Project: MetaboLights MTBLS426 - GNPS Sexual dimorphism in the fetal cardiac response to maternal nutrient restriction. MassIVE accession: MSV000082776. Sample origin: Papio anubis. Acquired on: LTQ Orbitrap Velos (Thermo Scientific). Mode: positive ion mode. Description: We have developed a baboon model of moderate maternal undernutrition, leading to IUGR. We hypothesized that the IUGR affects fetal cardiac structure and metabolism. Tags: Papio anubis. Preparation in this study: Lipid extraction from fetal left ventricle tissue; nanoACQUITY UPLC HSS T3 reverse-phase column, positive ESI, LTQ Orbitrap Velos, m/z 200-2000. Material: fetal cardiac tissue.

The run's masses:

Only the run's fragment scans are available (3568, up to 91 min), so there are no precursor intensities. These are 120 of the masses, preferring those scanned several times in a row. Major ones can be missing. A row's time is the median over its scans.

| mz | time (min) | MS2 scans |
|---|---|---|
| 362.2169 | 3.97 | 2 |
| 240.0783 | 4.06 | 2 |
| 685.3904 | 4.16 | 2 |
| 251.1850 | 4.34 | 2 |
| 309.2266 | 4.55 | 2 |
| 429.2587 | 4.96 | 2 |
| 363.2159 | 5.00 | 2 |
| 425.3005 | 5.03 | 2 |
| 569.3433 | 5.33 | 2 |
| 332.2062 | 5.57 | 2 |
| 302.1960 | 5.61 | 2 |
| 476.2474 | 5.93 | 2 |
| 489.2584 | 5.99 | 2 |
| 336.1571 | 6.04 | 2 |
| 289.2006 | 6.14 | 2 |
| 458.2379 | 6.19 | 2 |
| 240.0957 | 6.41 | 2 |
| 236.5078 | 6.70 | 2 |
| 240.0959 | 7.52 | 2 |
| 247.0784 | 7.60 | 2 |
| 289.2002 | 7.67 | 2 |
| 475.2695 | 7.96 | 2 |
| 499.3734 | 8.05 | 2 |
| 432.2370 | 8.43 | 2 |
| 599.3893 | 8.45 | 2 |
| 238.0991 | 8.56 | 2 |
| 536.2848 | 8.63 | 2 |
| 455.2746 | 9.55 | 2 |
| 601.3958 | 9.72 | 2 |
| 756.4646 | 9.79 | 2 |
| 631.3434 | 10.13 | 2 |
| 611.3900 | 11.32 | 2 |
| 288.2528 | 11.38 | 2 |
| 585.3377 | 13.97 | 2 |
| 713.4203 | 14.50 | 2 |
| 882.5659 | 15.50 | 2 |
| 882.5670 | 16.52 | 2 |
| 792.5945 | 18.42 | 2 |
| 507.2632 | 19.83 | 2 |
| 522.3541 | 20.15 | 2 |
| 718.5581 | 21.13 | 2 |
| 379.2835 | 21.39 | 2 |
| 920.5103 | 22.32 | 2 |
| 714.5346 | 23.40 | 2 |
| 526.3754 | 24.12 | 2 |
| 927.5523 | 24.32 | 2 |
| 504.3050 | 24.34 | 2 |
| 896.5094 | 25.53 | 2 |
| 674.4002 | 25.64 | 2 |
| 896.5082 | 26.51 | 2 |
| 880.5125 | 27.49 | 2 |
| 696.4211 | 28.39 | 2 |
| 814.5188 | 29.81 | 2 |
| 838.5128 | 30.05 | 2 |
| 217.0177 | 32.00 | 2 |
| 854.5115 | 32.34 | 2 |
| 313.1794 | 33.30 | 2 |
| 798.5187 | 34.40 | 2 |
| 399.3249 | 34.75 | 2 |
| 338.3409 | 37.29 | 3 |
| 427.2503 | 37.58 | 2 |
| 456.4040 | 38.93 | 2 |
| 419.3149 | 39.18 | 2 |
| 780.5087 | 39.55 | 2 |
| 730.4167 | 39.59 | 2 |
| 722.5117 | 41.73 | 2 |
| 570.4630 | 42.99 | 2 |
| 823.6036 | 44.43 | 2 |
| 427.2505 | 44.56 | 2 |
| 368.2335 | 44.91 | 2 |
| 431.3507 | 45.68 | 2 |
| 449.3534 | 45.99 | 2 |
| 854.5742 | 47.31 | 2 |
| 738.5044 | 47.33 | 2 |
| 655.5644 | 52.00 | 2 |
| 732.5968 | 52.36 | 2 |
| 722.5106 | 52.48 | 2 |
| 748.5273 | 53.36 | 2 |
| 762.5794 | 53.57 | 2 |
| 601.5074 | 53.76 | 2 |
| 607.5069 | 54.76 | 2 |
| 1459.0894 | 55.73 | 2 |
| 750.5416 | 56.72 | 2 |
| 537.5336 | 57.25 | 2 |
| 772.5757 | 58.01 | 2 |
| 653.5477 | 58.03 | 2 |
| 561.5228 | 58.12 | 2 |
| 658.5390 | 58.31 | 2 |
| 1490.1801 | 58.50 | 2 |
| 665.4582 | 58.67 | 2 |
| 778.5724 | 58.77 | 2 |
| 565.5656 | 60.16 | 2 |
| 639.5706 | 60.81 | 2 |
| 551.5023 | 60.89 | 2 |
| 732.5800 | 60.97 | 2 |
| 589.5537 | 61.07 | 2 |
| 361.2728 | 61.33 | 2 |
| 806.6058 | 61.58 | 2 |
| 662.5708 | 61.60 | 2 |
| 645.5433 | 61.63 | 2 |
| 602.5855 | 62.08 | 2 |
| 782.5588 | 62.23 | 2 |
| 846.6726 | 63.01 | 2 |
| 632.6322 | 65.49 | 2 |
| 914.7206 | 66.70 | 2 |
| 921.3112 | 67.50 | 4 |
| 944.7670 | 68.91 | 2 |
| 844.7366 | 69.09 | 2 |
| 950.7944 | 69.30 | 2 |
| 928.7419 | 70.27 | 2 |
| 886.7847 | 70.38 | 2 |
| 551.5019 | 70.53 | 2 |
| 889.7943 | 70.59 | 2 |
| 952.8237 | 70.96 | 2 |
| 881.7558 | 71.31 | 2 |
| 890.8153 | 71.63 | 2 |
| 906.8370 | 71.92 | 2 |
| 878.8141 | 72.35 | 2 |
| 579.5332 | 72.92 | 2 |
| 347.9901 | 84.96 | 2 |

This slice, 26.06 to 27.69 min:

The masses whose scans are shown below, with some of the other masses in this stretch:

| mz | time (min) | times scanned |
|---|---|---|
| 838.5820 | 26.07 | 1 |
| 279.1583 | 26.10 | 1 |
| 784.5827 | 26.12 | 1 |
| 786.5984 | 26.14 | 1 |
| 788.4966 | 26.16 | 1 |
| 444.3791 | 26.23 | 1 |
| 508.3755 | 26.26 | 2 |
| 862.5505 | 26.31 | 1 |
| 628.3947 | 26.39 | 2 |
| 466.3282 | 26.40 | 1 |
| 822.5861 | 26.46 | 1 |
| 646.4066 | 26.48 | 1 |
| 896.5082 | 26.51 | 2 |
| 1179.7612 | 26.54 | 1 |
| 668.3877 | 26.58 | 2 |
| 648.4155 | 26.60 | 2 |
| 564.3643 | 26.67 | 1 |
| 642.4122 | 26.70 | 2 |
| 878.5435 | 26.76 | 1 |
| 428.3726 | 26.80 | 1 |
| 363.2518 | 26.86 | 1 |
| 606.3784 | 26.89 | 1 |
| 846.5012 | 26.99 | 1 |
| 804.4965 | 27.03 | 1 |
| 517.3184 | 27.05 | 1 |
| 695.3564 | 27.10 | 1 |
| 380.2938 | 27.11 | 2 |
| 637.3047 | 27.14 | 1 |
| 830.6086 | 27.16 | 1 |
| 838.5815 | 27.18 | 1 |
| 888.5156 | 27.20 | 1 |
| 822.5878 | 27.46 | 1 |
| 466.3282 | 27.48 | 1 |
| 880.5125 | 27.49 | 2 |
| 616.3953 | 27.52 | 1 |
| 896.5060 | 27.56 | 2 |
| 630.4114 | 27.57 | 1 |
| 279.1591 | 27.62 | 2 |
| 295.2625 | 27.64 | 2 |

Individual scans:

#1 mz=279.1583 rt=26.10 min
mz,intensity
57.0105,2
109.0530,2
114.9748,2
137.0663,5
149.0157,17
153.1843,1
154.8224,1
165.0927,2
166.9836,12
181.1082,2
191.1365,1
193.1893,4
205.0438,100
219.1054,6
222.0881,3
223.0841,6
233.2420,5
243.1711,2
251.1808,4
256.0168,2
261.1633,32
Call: Ion formula C16H23O4+; adduct and structure open. This scan alone may not settle the call. Some main peaks are unassigned, so the spectrum may be mixed.

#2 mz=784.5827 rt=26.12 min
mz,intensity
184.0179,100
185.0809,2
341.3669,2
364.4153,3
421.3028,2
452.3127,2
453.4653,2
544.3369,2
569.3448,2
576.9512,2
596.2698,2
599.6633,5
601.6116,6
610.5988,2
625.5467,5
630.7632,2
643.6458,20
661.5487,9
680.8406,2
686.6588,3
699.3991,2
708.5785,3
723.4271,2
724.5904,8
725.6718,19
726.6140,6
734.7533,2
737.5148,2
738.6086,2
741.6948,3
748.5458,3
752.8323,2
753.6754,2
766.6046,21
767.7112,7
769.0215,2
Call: Best ion formula, uncertain: C44H83NO8P+. Some main peaks are unassigned, so the spectrum may be mixed.

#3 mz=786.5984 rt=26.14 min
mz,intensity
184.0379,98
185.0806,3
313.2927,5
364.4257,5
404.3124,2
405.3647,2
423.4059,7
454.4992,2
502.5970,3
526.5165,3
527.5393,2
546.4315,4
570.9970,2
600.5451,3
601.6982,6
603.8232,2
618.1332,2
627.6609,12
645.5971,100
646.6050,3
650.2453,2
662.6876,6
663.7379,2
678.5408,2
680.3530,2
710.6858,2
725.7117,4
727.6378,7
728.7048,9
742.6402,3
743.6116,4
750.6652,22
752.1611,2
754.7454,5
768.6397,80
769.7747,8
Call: Best ion formula, uncertain: C44H85NO8P+.

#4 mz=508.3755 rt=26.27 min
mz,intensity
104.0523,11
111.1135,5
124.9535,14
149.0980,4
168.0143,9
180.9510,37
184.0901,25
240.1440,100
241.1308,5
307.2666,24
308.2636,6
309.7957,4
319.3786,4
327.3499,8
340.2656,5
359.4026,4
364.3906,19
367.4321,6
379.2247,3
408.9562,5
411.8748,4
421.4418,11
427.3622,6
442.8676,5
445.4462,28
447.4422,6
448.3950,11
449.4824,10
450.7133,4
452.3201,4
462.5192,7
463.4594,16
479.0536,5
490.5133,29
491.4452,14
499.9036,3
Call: Best ion formula, uncertain: C26H55NO6P+.

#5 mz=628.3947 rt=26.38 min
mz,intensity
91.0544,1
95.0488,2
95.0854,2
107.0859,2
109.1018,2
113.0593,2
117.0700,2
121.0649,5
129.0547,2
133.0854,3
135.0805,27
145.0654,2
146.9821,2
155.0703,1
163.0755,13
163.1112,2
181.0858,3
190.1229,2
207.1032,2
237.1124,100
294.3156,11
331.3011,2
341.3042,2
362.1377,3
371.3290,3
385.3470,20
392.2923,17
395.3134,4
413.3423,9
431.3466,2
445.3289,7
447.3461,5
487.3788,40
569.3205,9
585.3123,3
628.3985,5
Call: Tentatively the lipid PE 28:4 (C33H58NO8P, [M+H]+). Estimated probability 0.68.
Peaks:
  628.3985 precursor
  569.3205 C30H50O8P+ (C3H9N lost)
  487.3788 C31H51O4+ (C2H8NO4P lost)
  447.3461 C28H47O4+ (C5H12NO4P lost)
  445.3289 C28H45O4+ (C5H14NO4P lost)
  413.3423 C28H45O2+
  392.2923 C20H43NO4P+
  385.3470 C27H45O+
  294.3156 C20H40N+
  237.1124 C13H17O4+
  163.0755 C10H11O2+
  135.0805 C9H11O+
  121.0649 C8H9O+

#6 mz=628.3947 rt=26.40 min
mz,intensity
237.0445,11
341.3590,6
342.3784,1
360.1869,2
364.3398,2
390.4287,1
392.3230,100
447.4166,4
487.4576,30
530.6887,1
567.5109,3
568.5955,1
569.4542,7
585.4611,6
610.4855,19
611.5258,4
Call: Best ion formula, uncertain: C33H59NO8P+. Another ion of the same compound would help confirm this.

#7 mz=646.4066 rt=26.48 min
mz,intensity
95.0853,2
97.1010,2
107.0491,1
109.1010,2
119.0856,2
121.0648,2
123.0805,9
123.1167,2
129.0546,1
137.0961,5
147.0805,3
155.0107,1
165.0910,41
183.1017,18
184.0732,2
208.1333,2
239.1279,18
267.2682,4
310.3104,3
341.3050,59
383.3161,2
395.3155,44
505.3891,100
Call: Best ion formula, uncertain: C33H61NO9P+. Estimated probability 0.77.
Peaks:
  505.3891 C31H53O5+ (C2H8NO4P lost)
  395.3155 C24H43O4+
  341.3050 C21H41O3+
  239.1279 C13H19O4+
  183.1017 C10H15O3+
  165.0910 C10H13O2+
  137.0961 C9H13O+
  123.0805 C8H11O+

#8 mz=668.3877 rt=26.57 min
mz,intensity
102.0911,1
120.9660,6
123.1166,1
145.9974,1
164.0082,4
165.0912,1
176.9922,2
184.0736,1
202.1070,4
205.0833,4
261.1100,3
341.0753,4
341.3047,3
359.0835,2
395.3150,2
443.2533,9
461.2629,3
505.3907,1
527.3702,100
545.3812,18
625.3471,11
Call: Tentatively the lipid PE 28:3;O (C33H60NO9P, [M+Na]+). Another ion of the same compound would help confirm this. Estimated probability 0.66.
Peaks:
  625.3471 C31H55NaO9P+ (C2H5N lost)
  341.0753 C13H19NaO7P+
  205.0833 C10H14NaO3+

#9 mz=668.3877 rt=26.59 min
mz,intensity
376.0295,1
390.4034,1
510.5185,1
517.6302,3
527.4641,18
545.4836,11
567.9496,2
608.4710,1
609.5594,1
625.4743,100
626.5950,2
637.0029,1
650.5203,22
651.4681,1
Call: Best ion formula, uncertain: C33H60NNaO9P+. Another ion of the same compound would help confirm this. Some main peaks are unassigned, so the spectrum may be mixed.

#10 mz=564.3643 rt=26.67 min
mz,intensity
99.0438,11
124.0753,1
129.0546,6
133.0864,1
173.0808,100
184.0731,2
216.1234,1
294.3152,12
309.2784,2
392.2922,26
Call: Likely formula C28H54NO8P ([M+H]+, ion C28H55NO8P+). Estimated probability 0.88.
Peaks:
  392.2922 C20H43NO4P+ (C8H12O4 lost)
  294.3152 C20H40N+
  173.0808 C8H13O4+
  129.0546 C6H9O3+
  99.0438 C5H7O2+

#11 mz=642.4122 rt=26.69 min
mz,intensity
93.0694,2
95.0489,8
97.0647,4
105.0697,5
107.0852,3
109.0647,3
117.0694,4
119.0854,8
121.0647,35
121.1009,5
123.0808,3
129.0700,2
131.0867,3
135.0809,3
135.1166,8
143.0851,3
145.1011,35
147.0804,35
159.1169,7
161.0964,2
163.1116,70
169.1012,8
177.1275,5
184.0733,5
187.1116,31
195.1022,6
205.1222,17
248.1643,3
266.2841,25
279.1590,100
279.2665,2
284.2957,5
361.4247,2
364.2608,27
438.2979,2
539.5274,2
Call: Small ions: 169.1012 C13H13+, 163.1116 C11H15O+, 159.1169 C12H15+, 145.1011 C11H13+, 135.1166 C10H15+, 121.0647 C8H9O+, 119.0854 C9H11+, 105.0697 C8H9+. Tentative formulas, best first: C34H61NO8P+, score 0.43. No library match.

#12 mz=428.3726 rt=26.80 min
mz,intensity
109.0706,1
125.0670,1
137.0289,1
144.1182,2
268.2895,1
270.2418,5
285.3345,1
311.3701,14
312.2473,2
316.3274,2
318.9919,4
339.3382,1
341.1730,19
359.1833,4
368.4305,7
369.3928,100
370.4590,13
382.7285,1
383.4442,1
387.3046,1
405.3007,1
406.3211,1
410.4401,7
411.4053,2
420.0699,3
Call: Best ion formula, uncertain: C25H50NO4+. Some main peaks are unassigned, so the spectrum may be mixed.

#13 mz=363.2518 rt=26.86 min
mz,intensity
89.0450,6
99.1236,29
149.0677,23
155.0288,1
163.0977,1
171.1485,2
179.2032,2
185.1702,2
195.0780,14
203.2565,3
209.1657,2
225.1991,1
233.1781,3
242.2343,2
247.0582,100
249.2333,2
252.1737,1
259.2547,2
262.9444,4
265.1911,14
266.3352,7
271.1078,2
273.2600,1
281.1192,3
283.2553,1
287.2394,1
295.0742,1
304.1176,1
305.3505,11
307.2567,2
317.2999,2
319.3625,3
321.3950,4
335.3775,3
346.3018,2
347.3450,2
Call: Best ion formula, uncertain: C22H35O4+. This scan alone may not settle the call. Some main peaks are unassigned, so the spectrum may be mixed.

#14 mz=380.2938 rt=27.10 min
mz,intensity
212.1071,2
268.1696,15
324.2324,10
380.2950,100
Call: Likely formula C26H37NO ([M+H]+, ion C26H38NO+). Estimated probability 0.92.
Peaks:
  380.2950 precursor
  324.2324 C22H30NO+ (C4H8 lost)
  268.1696 C18H22NO+ (C8H16 lost)
  212.1071 C14H14NO+ (C12H24 lost)
Ranked candidates for C26H37NO [M+H]+:
  2-phenyl-N-(2,4,6-tritert-butylphenyl)acetamide, CC(C)(C)c1cc(C(C)(C)C)c(NC(=O)Cc2ccccc2)c(C(C)(C)C)c1: 0.22
  Cc1ccc(C(=O)Nc2c(C(C)(C)C)cc(C(C)(C)C)cc2C(C)(C)C)cc1 (in silico): 0.04
  other: 0.74

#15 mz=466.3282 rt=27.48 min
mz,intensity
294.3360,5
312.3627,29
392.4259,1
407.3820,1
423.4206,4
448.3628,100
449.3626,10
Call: Ion formula C23H49NO6P+; adduct and structure open. This scan alone may not settle the call. Some main peaks are unassigned, so the spectrum may be mixed.

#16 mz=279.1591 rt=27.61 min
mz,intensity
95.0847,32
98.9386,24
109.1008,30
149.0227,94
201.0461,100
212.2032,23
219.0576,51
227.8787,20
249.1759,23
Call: Best ion formula, uncertain: C16H23O4+.

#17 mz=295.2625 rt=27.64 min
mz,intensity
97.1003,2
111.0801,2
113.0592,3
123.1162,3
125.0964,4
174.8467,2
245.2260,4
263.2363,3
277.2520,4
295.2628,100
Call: Ion formula C19H35O2+; adduct and structure open. Estimated probability 0.99.
Peaks:
  295.2628 precursor
  277.2520 C19H33O+ (H2O lost)
  263.2363 C18H31O+ (CH4O lost)
  245.2260 C18H29+
  125.0964 C8H13O+ (C11H22O lost)
  123.1162 C9H15+ (C10H20O2 lost)
  113.0592 C6H9O2+ (C13H26 lost)
  111.0801 C7H11O+ (C12H24O lost)
  97.1003 C7H13+ (C12H22O2 lost)

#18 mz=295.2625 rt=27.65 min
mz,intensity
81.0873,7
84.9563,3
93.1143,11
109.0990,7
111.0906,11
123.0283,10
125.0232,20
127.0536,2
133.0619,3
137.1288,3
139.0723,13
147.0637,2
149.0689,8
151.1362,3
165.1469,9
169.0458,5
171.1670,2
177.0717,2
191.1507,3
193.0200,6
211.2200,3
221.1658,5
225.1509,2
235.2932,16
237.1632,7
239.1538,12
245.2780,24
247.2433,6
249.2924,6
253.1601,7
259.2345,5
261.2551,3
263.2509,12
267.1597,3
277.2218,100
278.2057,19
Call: Ion formula C19H35O2+; adduct and structure open. This scan alone may not settle the call. Some main peaks are unassigned, so the spectrum may be mixed.

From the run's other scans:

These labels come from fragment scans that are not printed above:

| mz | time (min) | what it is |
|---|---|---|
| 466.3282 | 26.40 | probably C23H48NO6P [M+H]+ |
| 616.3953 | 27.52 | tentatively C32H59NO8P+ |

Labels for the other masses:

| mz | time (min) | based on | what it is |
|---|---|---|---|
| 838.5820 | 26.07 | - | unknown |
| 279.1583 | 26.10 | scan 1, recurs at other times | probably C16H23O4+ (the spectrum may be mixed) (perhaps background, or a peak's tail) |
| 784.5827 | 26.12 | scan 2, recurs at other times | tentatively C44H83NO8P+ (the spectrum may be mixed) (perhaps background, or a peak's tail) |
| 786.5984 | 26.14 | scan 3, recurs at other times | tentatively C44H85NO8P+ (perhaps background, or a peak's tail) |
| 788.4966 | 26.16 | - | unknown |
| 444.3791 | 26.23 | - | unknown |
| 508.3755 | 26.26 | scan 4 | tentatively C26H55NO6P+ |
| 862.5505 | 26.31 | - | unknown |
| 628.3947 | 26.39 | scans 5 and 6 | tentatively PE 28:4, C33H58NO8P [M+H]+ |
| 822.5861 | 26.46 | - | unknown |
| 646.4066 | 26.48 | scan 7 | tentatively C33H61NO9P+ |
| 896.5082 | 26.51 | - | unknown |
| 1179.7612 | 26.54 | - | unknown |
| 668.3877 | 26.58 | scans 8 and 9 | tentatively PE 28:3;O, C33H60NO9P [M+Na]+ |
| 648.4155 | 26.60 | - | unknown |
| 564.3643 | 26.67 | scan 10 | probably C28H54NO8P [M+H]+ |
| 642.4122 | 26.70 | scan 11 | unknown |
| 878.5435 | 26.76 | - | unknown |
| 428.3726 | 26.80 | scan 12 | tentatively C25H50NO4+ (the spectrum may be mixed) |
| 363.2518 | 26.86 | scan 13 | tentatively C22H35O4+ (the spectrum may be mixed) |
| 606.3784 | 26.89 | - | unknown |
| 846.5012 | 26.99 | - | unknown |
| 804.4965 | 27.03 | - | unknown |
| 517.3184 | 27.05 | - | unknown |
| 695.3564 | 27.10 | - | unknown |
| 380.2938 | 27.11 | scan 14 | probably C26H37NO [M+H]+ |
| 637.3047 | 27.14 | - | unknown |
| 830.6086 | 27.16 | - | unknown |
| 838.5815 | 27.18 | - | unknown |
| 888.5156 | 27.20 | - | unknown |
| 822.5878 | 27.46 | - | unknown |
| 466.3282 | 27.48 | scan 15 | probably C23H49NO6P+ (the spectrum may be mixed) |
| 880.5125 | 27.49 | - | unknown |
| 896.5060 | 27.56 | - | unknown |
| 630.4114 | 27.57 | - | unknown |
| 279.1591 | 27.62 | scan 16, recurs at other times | tentatively C16H23O4+ (perhaps background, or a peak's tail) |
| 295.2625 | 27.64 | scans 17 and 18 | C19H35O2+ |